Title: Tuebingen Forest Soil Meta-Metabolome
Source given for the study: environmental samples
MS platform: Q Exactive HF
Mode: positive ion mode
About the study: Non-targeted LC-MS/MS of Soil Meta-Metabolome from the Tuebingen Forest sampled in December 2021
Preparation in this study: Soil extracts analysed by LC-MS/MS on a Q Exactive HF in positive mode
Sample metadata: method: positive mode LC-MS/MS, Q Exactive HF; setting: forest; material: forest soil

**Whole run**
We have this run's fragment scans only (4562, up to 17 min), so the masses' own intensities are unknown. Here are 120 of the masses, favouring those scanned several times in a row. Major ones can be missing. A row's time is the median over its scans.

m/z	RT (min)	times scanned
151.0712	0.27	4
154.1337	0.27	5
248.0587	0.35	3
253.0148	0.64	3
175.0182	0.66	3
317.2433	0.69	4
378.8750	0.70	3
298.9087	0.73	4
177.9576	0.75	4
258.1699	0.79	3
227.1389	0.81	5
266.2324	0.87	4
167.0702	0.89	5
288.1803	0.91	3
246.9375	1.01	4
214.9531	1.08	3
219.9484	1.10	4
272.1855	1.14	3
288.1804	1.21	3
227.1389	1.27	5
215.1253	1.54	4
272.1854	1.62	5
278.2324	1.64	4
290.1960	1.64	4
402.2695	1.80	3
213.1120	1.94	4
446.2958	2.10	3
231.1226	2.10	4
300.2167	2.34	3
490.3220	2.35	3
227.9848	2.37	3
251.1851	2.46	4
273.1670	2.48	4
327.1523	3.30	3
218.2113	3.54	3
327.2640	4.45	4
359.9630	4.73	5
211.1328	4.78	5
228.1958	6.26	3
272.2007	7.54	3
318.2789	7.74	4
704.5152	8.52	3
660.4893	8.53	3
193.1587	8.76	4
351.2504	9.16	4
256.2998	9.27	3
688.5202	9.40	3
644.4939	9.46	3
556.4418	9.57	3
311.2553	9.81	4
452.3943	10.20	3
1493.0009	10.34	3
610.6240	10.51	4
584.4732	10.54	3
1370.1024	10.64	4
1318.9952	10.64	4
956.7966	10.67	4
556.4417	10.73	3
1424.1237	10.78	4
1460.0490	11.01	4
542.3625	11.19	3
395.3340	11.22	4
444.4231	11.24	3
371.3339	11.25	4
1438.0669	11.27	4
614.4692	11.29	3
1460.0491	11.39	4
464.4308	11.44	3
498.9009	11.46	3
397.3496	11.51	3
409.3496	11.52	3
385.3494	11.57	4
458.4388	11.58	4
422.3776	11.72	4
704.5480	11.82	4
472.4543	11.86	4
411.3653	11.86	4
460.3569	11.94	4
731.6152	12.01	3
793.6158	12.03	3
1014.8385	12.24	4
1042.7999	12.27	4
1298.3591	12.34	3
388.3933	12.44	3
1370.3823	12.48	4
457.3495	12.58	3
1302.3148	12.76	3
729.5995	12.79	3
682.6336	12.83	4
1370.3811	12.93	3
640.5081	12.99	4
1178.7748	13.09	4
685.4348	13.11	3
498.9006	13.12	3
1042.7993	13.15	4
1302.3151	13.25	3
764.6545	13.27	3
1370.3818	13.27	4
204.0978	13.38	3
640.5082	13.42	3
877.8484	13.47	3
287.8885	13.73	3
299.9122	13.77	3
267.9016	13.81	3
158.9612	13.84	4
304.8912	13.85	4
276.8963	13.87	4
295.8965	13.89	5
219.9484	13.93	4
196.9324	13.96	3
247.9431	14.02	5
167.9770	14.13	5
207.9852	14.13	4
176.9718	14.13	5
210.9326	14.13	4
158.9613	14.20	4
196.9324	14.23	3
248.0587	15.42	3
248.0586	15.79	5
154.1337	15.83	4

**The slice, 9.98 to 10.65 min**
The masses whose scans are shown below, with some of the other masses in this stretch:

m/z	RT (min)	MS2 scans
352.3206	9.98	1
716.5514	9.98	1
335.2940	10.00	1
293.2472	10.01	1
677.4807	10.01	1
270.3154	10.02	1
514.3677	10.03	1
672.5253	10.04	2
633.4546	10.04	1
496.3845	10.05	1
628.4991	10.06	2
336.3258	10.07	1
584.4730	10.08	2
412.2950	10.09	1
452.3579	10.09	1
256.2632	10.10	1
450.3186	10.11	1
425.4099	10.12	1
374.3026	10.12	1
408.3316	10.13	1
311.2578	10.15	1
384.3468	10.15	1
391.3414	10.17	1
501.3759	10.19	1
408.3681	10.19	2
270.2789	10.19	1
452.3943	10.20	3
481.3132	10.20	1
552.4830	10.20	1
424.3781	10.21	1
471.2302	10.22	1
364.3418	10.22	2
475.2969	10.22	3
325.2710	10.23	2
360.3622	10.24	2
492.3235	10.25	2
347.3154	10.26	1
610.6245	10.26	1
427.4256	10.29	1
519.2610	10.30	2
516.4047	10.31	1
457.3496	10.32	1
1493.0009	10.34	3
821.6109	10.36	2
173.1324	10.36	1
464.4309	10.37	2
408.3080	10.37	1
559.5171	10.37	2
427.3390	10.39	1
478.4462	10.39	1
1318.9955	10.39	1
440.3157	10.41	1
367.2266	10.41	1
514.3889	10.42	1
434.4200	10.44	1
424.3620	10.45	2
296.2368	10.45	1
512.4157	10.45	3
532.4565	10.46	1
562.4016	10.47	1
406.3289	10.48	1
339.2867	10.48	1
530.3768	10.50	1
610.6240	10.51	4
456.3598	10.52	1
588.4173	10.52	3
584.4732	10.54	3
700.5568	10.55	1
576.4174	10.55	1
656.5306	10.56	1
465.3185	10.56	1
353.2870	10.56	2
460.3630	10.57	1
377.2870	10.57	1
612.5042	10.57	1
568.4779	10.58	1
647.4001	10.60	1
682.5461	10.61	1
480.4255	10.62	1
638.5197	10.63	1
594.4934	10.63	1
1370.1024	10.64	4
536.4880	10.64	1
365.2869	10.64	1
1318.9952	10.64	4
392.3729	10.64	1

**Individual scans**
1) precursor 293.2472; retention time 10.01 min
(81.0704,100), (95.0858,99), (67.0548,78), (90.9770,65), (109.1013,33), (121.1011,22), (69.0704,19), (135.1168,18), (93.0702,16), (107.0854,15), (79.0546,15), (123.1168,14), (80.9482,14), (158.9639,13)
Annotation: A weak lead: FA 18:3 methyl ester, C19H32O2, [M+H]+. Estimated probability 0.57.
Assigned peaks: 67.0548 C5H7+; 69.0704 C5H9+; 79.0546 C6H7+; 81.0704 C6H9+; 93.0702 C7H9+; 95.0858 C7H11+; 107.0854 C8H11+; 109.1013 C8H13+; 121.1011 C9H13+; 123.1168 C9H15+; 135.1168 C10H15+

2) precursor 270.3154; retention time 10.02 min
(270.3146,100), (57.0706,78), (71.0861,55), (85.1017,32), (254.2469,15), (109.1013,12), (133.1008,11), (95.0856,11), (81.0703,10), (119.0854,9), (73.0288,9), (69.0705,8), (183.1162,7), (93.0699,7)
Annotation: Low-mass fragments fit 85.1017 C6H13+, 71.0861 C5H11+, 69.0705 C5H9+.

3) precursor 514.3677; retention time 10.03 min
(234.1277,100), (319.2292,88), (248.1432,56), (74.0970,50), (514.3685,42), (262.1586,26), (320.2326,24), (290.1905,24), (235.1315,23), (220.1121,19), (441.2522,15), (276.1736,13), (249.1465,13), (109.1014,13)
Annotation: Low-mass fragments fit 109.1014 C8H13+, 74.0970 C4H12N+.

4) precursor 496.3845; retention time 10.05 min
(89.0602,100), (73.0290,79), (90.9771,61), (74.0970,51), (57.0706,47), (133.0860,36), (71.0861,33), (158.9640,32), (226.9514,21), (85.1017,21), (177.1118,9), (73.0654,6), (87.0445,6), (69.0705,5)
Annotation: The ion is C25H54NO8+. Estimated probability 0.91.
Assigned peaks: 57.0706 C4H9+; 69.0705 C5H9+; 71.0861 C5H11+; 73.0290 C3H5O2+; 73.0654 C4H9O+; 85.1017 C6H13+; 87.0445 C4H7O2+; 89.0602 C4H9O2+; 133.0860 C6H13O3+; 177.1118 C8H17O4+

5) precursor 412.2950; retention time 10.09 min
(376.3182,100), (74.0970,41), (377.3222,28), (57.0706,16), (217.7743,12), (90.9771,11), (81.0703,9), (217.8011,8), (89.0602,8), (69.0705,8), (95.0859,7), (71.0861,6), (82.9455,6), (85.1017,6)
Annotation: Low-mass fragments fit 95.0859 C7H11+, 89.0602 C4H9O2+, 85.1017 C6H13+, 81.0703 C6H9+, 74.0970 C4H12N+, 71.0861 C5H11+, 69.0705 C5H9+.

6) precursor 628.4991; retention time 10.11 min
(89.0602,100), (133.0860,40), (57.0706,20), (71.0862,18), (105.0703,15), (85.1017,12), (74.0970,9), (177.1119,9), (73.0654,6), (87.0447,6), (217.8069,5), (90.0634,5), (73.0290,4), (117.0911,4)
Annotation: Best ion formula, uncertain: C32H70NO10+. Estimated probability 0.88.
Assigned peaks: 57.0706 C4H9+; 71.0862 C5H11+; 73.0654 C4H9O+; 85.1017 C6H13+; 87.0447 C4H7O2+; 89.0602 C4H9O2+; 105.0703 C8H9+; 133.0860 C6H13O3+; 177.1119 C8H17O4+

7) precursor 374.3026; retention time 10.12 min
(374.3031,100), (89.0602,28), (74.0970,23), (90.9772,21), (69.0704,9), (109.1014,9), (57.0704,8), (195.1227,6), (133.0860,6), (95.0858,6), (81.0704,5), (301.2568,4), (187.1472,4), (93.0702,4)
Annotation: The ion is C22H41NNaO2+. Another ion of the same compound would help confirm this. Estimated probability 0.95.
Assigned peaks: 57.0704 C4H9+; 69.0704 C5H9+; 74.0970 C4H12N+; 81.0704 C6H9+; 93.0702 C7H9+; 95.0858 C7H11+; 109.1014 C8H13+; 374.3031 C22H41NNaO2+ (precursor)

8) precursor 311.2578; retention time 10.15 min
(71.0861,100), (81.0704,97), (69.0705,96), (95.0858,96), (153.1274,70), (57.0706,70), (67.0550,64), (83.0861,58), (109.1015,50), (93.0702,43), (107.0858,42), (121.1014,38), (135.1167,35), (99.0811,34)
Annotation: The ion is C19H35O3+. Estimated probability 1.00.
Assigned peaks: 57.0706 C4H9+; 67.0550 C5H7+; 69.0705 C5H9+; 71.0861 C5H11+; 81.0704 C6H9+; 83.0861 C6H11+; 93.0702 C7H9+; 95.0858 C7H11+; 99.0811 C6H11O+; 107.0858 C8H11+; 109.1015 C8H13+; 121.1014 C9H13+; 135.1167 C10H15+; 153.1274 C10H17O+

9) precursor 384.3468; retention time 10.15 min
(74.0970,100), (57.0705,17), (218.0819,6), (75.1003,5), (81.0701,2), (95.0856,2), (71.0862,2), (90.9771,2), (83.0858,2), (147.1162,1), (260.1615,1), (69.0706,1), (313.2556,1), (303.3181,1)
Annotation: The ion is C23H46NO3+. Estimated probability 0.99.
Assigned peaks: 57.0705 C4H9+; 74.0970 C4H12N+

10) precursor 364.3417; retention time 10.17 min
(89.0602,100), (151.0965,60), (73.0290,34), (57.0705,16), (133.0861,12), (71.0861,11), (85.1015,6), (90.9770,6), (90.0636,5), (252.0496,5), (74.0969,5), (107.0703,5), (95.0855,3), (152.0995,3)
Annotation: [M+NH4]+ of C20H42O4; a weak lead is 2-[2-(2-tetradecoxyethoxy)ethoxy]ethanol, CCCCCCCCCCCCCCOCCOCCOCCO or something close to it. Estimated probability 0.70. Likely class: Organooxygen compounds.
Assigned peaks: 57.0705 C4H9+; 71.0861 C5H11+; 73.0290 C3H5O2+; 85.1015 C6H13+; 107.0703 C4H11O3+; 151.0965 C6H15O4+

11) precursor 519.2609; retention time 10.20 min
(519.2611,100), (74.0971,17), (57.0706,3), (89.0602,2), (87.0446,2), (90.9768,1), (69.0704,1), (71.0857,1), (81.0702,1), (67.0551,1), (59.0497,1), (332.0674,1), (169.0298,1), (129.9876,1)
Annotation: Low-mass fragments fit 89.0602 C4H9O2+, 87.0446 C4H7O2+, 81.0702 C6H9+, 74.0971 C4H12N+, 71.0857 C5H11+, 69.0704 C5H9+.

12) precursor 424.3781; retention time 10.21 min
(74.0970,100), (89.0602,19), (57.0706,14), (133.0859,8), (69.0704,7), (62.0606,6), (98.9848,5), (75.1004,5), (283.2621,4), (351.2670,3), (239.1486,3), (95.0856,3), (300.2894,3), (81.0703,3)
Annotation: Best ion formula, uncertain: C26H50NO3+. Estimated probability 0.80.
Assigned peaks: 57.0706 C4H9+; 62.0606 C2H8NO+; 69.0704 C5H9+; 74.0970 C4H12N+

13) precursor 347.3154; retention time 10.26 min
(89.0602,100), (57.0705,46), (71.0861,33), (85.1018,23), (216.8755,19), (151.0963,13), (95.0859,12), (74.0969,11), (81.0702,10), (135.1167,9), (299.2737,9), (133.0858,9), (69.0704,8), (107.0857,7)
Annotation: Elutes with scan 10, and the two masses fit one molecule, C20H42O4, as [M+NH4]+ there and [M+H]+ here. So this ion is probably C20H43O4+.
Assigned peaks: 57.0705 C4H9+; 69.0704 C5H9+; 71.0861 C5H11+; 81.0702 C6H9+; 85.1018 C6H13+; 95.0859 C7H11+; 107.0857 C8H11+; 135.1167 C10H15+; 151.0963 C6H15O4+
Candidates for C20H42O4 [M+H]+, with the chance of each: 2-[2-(2-tetradecoxyethoxy)ethoxy]ethanol, CCCCCCCCCCCCCCOCCOCCOCCO: 0.52; something else: 0.48

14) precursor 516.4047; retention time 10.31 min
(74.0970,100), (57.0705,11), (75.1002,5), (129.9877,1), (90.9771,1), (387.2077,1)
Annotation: Best ion formula, uncertain: C32H54NO4+. Estimated probability 0.57.
Assigned peaks: 57.0705 C4H9+; 74.0970 C4H12N+

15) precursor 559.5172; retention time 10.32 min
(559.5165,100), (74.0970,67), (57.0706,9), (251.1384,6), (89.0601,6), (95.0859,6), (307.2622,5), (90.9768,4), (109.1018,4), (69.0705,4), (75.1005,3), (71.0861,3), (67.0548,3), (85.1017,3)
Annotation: Low-mass fragments fit 109.1018 C8H13+, 95.0859 C7H11+, 89.0601 C4H9O2+, 74.0970 C4H12N+, 69.0705 C5H9+.

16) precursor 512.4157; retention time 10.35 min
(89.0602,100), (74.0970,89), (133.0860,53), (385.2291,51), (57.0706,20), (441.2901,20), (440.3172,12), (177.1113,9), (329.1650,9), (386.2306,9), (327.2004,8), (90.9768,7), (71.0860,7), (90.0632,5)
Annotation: The ion is C26H58NO8+. This scan alone may not settle the call. Estimated probability 0.93.
Assigned peaks: 57.0706 C4H9+; 71.0860 C5H11+; 89.0602 C4H9O2+; 133.0860 C6H13O3+

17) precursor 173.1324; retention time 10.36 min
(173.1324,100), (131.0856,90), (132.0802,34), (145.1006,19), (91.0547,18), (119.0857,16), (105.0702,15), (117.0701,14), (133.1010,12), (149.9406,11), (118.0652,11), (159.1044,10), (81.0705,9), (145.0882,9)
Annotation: The ion is C13H17+. Possibly formed in the source. Estimated probability 0.97.
Assigned peaks: 81.0705 C6H9+ loss of C7H8; 91.0547 C7H7+ loss of C6H10; 105.0702 C8H9+ loss of C5H8; 117.0701 C9H9+ loss of C4H8; 119.0857 C9H11+ loss of C4H6; 131.0856 C10H11+ loss of C3H6; 133.1010 C10H13+ loss of C3H4; 145.1006 C11H13+ loss of C2H4; 173.1324 C13H17+ (precursor)

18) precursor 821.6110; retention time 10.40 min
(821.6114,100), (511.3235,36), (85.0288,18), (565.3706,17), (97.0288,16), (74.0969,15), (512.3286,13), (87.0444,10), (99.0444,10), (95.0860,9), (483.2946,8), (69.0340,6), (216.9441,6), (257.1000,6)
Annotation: Best ion formula, uncertain: C46H86NaO10+. Another ion of the same compound would help confirm this. Estimated probability 0.60.
Assigned peaks: 69.0340 C4H5O+; 85.0288 C4H5O2+; 87.0444 C4H7O2+; 95.0860 C7H11+; 97.0288 C5H5O2+; 99.0444 C5H7O2+; 257.1000 C10H18NaO6+; 483.2946 C24H44NaO8+; 821.6114 C46H86NaO10+ (precursor)

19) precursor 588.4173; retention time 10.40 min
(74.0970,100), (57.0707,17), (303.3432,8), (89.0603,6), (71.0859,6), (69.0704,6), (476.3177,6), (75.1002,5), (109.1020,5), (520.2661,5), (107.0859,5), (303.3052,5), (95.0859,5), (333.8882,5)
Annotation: Low-mass fragments fit 89.0603 C4H9O2+, 74.0970 C4H12N+, 71.0859 C5H11+, 69.0704 C5H9+.

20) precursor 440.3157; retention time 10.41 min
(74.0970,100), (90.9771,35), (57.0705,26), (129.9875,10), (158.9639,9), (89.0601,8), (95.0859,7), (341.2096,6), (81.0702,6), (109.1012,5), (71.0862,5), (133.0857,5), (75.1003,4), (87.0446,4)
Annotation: Best ion formula, uncertain: C28H42NO3+. Estimated probability 0.75.
Assigned peaks: 57.0705 C4H9+; 71.0862 C5H11+; 74.0970 C4H12N+; 81.0702 C6H9+; 87.0446 C4H7O2+; 95.0859 C7H11+; 109.1012 C8H13+

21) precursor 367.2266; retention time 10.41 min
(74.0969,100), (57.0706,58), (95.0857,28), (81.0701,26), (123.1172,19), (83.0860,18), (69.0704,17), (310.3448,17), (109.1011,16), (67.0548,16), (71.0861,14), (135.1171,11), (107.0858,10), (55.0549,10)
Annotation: Likely formula C24H30O3 ([M+H]+, ion C24H31O3+). This scan alone may not settle the call. Estimated probability 0.74.
Assigned peaks: 55.0549 C4H7+; 57.0706 C4H9+; 67.0548 C5H7+; 69.0704 C5H9+; 71.0861 C5H11+; 81.0701 C6H9+; 83.0860 C6H11+; 95.0857 C7H11+; 107.0858 C8H11+; 109.1011 C8H13+; 123.1172 C9H15+; 135.1171 C10H15+

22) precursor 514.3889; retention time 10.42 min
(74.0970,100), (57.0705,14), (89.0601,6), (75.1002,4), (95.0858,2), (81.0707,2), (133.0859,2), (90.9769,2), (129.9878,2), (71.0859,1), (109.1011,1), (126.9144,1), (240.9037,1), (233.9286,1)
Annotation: The ion is C32H52NO4+. Estimated probability 0.94.
Assigned peaks: 57.0705 C4H9+

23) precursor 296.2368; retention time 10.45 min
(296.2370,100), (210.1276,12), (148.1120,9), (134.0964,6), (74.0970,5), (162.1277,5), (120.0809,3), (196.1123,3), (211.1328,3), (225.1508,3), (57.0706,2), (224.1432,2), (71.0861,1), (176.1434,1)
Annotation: Likely formula C21H29N ([M+H]+, ion C21H30N+). Estimated probability 0.91.
Assigned peaks: 57.0706 C4H9+; 71.0861 C5H11+; 74.0970 C4H12N+; 120.0809 C8H10N+; 134.0964 C9H12N+; 148.1120 C10H14N+; 162.1277 C11H16N+; 176.1434 C12H18N+; 196.1123 C14H14N+; 210.1276 C15H16N+ loss of C6H14; 224.1432 C16H18N+ loss of C5H12; 296.2370 C21H30N+ (precursor)

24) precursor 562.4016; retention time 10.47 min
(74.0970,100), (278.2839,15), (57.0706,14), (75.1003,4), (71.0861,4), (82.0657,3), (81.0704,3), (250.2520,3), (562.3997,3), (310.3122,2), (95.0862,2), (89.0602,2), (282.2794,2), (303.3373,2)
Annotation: Ranked ion formulas (unconfirmed): C33H57NO4P+, score 0.29. Low-mass fragments fit 74.0970 C4H12N+.

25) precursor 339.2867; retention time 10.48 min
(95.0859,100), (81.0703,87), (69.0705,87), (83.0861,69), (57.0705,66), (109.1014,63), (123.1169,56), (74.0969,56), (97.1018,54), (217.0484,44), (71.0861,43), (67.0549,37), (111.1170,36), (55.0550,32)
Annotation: Low-mass fragments fit 123.1169 C9H15+, 111.1170 C8H15+, 109.1014 C8H13+, 97.1018 C7H13+, 95.0859 C7H11+, 83.0861 C6H11+, 81.0703 C6H9+, 74.0969 C4H12N+, 71.0861 C5H11+, 69.0705 C5H9+, 67.0549 C5H7+, 57.0705 C4H9+.

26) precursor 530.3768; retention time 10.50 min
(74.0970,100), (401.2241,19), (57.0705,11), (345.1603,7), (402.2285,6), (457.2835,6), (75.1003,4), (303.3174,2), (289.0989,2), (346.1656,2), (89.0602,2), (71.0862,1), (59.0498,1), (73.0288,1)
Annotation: Low-mass fragments fit 74.0970 C4H12N+, 57.0705 C4H9+.

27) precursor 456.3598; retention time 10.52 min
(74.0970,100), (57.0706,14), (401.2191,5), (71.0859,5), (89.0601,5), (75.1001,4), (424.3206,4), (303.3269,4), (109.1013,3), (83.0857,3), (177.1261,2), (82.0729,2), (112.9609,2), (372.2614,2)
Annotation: Ranked ion formulas (unconfirmed): C26H51NO3P+, score 0.40. Low-mass fragments fit 74.0970 C4H12N+.

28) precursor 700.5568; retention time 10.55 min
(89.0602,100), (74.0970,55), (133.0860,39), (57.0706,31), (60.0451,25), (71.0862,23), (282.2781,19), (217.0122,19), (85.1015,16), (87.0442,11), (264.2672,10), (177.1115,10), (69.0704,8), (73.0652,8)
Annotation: The ion is C36H78NO11+. Estimated probability 0.98.
Assigned peaks: 57.0706 C4H9+; 69.0704 C5H9+; 71.0862 C5H11+; 73.0652 C4H9O+; 85.1015 C6H13+; 87.0442 C4H7O2+; 89.0602 C4H9O2+; 133.0860 C6H13O3+

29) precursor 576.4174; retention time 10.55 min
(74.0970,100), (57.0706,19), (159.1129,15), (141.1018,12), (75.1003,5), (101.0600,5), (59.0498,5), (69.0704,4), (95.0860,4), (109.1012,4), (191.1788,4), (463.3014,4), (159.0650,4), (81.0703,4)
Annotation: Low-mass fragments fit 159.1129 C7H15N2O2+, 101.0600 C5H9O2+, 74.0970 C4H12N+.

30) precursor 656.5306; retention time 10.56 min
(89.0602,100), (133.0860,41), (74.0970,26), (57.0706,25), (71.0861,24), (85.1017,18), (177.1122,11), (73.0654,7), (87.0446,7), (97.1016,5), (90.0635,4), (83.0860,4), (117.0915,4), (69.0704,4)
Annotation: The ion is C34H74NO10+. Estimated probability 1.00.
Assigned peaks: 57.0706 C4H9+; 71.0861 C5H11+; 73.0654 C4H9O+; 85.1017 C6H13+; 87.0446 C4H7O2+; 97.1016 C7H13+

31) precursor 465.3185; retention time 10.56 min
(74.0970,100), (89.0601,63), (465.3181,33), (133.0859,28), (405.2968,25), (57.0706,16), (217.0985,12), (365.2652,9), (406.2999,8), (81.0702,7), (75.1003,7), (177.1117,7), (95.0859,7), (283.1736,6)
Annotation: Best ion formula, uncertain: C25H46NaO6+. Another ion of the same compound would help confirm this.

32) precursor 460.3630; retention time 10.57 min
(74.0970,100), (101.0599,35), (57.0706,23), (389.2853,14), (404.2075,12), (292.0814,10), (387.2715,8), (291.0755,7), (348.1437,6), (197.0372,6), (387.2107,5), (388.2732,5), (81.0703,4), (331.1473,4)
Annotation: Best ion formula, uncertain: C25H50NO6+. Estimated probability 0.76.
Assigned peaks: 57.0706 C4H9+; 74.0970 C4H12N+; 81.0703 C6H9+; 101.0599 C5H9O2+

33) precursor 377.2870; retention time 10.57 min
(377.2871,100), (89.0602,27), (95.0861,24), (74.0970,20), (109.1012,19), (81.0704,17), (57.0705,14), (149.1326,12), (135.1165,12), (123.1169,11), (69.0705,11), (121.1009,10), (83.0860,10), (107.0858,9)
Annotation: Low-mass fragments fit 149.1326 C11H17+, 123.1169 C9H15+, 109.1012 C8H13+, 107.0858 C8H11+, 95.0861 C7H11+, 89.0602 C4H9O2+, 83.0860 C6H11+, 81.0704 C6H9+, 74.0970 C4H12N+, 69.0705 C5H9+.

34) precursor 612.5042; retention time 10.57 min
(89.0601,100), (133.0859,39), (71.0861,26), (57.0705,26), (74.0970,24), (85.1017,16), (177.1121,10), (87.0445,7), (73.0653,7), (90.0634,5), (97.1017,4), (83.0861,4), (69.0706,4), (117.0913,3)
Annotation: The ion is C32H70NO9+. Estimated probability 0.99. Likely class: Organooxygen compounds.
Assigned peaks: 57.0705 C4H9+; 71.0861 C5H11+; 73.0653 C4H9O+; 83.0861 C6H11+; 85.1017 C6H13+; 87.0445 C4H7O2+; 97.1017 C7H13+

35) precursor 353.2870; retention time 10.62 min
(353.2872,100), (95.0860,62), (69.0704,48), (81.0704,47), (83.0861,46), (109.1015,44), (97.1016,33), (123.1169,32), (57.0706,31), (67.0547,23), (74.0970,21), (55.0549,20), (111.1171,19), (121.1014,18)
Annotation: Low-mass fragments fit 123.1169 C9H15+, 121.1014 C9H13+, 111.1171 C8H15+, 109.1015 C8H13+, 97.1016 C7H13+, 95.0860 C7H11+, 83.0861 C6H11+, 81.0704 C6H9+, 74.0970 C4H12N+, 69.0704 C5H9+, 67.0547 C5H7+.

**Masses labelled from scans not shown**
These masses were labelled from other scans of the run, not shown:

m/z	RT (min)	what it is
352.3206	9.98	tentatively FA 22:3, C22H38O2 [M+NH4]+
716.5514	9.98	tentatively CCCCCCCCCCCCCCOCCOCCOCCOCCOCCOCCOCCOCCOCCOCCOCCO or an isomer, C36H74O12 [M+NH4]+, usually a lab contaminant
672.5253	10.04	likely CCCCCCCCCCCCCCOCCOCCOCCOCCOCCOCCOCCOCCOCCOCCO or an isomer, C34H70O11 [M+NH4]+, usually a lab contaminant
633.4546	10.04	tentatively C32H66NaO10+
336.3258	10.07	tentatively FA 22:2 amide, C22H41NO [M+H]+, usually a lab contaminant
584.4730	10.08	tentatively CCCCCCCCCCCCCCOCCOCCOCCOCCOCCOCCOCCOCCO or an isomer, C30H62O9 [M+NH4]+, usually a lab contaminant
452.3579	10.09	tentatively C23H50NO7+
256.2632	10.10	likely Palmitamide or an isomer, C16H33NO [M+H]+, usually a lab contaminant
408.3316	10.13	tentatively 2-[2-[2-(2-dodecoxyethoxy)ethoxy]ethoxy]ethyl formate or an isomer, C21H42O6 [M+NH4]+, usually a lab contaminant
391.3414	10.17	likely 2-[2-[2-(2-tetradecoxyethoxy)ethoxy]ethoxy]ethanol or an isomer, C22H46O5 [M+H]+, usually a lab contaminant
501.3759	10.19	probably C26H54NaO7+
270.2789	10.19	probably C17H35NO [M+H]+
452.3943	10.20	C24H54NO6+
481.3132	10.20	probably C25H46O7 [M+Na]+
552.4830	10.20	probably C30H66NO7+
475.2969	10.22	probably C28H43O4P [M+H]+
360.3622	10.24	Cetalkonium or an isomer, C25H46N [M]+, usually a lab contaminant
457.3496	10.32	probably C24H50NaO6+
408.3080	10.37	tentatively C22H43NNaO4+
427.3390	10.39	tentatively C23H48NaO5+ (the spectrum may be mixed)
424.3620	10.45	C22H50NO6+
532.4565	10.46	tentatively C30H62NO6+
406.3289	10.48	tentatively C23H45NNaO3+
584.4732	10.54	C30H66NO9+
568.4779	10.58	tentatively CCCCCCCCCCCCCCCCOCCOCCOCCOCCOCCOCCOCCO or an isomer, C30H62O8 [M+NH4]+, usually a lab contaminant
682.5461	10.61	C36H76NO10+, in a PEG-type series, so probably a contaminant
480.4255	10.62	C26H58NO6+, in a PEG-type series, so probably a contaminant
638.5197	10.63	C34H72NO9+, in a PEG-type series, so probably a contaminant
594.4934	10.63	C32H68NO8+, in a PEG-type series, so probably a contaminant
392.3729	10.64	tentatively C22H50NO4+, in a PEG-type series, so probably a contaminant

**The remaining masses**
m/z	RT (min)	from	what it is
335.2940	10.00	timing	probably [M+H]+ of the molecule that gives 352.3206 (tentatively FA 22:3)
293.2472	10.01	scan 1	tentatively FA 18:3 methyl ester, C19H32O2 [M+H]+
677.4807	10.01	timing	probably [M+Na]+ of the molecule that gives 672.5253 (C34H70O11), usually a lab contaminant
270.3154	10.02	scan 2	no label
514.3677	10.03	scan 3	no label
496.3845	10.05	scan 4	C25H54NO8+
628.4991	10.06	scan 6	tentatively C32H70NO10+
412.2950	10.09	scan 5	no label
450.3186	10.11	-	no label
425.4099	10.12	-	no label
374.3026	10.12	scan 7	probably C22H41NNaO2+
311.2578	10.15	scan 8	C19H35O3+
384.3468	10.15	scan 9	C23H46NO3+
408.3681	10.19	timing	probably [M+NH4]+ of the molecule that gives 391.3414 (C22H46O5), usually a lab contaminant
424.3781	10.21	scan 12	tentatively C26H50NO3+
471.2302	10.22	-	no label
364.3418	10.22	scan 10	tentatively 2-[2-(2-tetradecoxyethoxy)ethoxy]ethanol or an isomer, C20H42O4 [M+NH4]+, usually a lab contaminant
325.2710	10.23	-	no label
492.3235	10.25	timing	probably [M+NH4]+ of the molecule that gives 475.2969 (C28H43O4P)
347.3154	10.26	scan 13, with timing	probably [M+H]+ of the molecule that gives 364.3418 (tentatively 2-[2-(2-tetradecoxyethoxy)ethoxy]ethanol or an isomer), usually a lab contaminant
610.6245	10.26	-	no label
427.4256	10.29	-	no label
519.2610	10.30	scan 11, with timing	probably [M+2Na-H]+ of the molecule that gives 475.2969 (C28H43O4P)
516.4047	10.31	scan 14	tentatively C32H54NO4+
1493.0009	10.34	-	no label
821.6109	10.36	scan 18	tentatively C46H86NaO10+
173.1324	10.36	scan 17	C13H17+
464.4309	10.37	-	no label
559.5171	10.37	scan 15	no label
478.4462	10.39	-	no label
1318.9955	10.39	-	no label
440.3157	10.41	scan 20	tentatively C28H42NO3+
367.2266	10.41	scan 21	probably C24H30O3 [M+H]+
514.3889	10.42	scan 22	C32H52NO4+
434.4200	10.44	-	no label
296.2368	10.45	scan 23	probably C21H29N [M+H]+
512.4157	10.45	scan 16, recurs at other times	probably C26H58NO8+ (perhaps background, or a peak's tail)
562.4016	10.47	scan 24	no label
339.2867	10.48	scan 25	no label
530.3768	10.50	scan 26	no label
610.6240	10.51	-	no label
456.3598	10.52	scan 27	no label
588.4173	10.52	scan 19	no label
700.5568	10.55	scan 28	C36H78NO11+, in a PEG-type series, so probably a contaminant
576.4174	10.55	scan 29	no label
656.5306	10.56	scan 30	C34H74NO10+, in a PEG-type series, so probably a contaminant
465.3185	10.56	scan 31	tentatively C25H46NaO6+
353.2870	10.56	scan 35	no label
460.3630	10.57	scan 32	tentatively C25H50NO6+
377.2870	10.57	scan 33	no label
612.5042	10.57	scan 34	C32H70NO9+, in a PEG-type series, so probably a contaminant
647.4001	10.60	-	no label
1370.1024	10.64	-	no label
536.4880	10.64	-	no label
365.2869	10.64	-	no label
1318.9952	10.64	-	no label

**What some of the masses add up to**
- At 9.98 min, 2 masses probably come from one molecule, tentatively FA 22:3 (C22H38O2): 352.3206 [M+NH4]+ and 335.2940 [M+H]+.
- At 10.04 min, 2 masses probably come from one molecule, likely CCCCCCCCCCCCCCOCCOCCOCCOCCOCCOCCOCCOCCOCCOCCO or an isomer (C34H70O11), usually a lab contaminant: 672.5253 [M+NH4]+ and 677.4807 [M+Na]+.
- At 10.17 min, 2 masses probably come from one molecule, likely 2-[2-[2-(2-tetradecoxyethoxy)ethoxy]ethoxy]ethanol or an isomer (C22H46O5), usually a lab contaminant: 391.3414 [M+H]+ and 408.3681 [M+NH4]+.
- At 10.22 min, 2 masses probably come from one molecule, tentatively 2-[2-(2-tetradecoxyethoxy)ethoxy]ethanol or an isomer (C20H42O4), usually a lab contaminant: 364.3418 [M+NH4]+ and 347.3154 [M+H]+.
- At 10.22 min, 3 masses probably come from one molecule, C28H43O4P: 475.2969 [M+H]+, 492.3235 [M+NH4]+ and 519.2610 [M+2Na-H]+.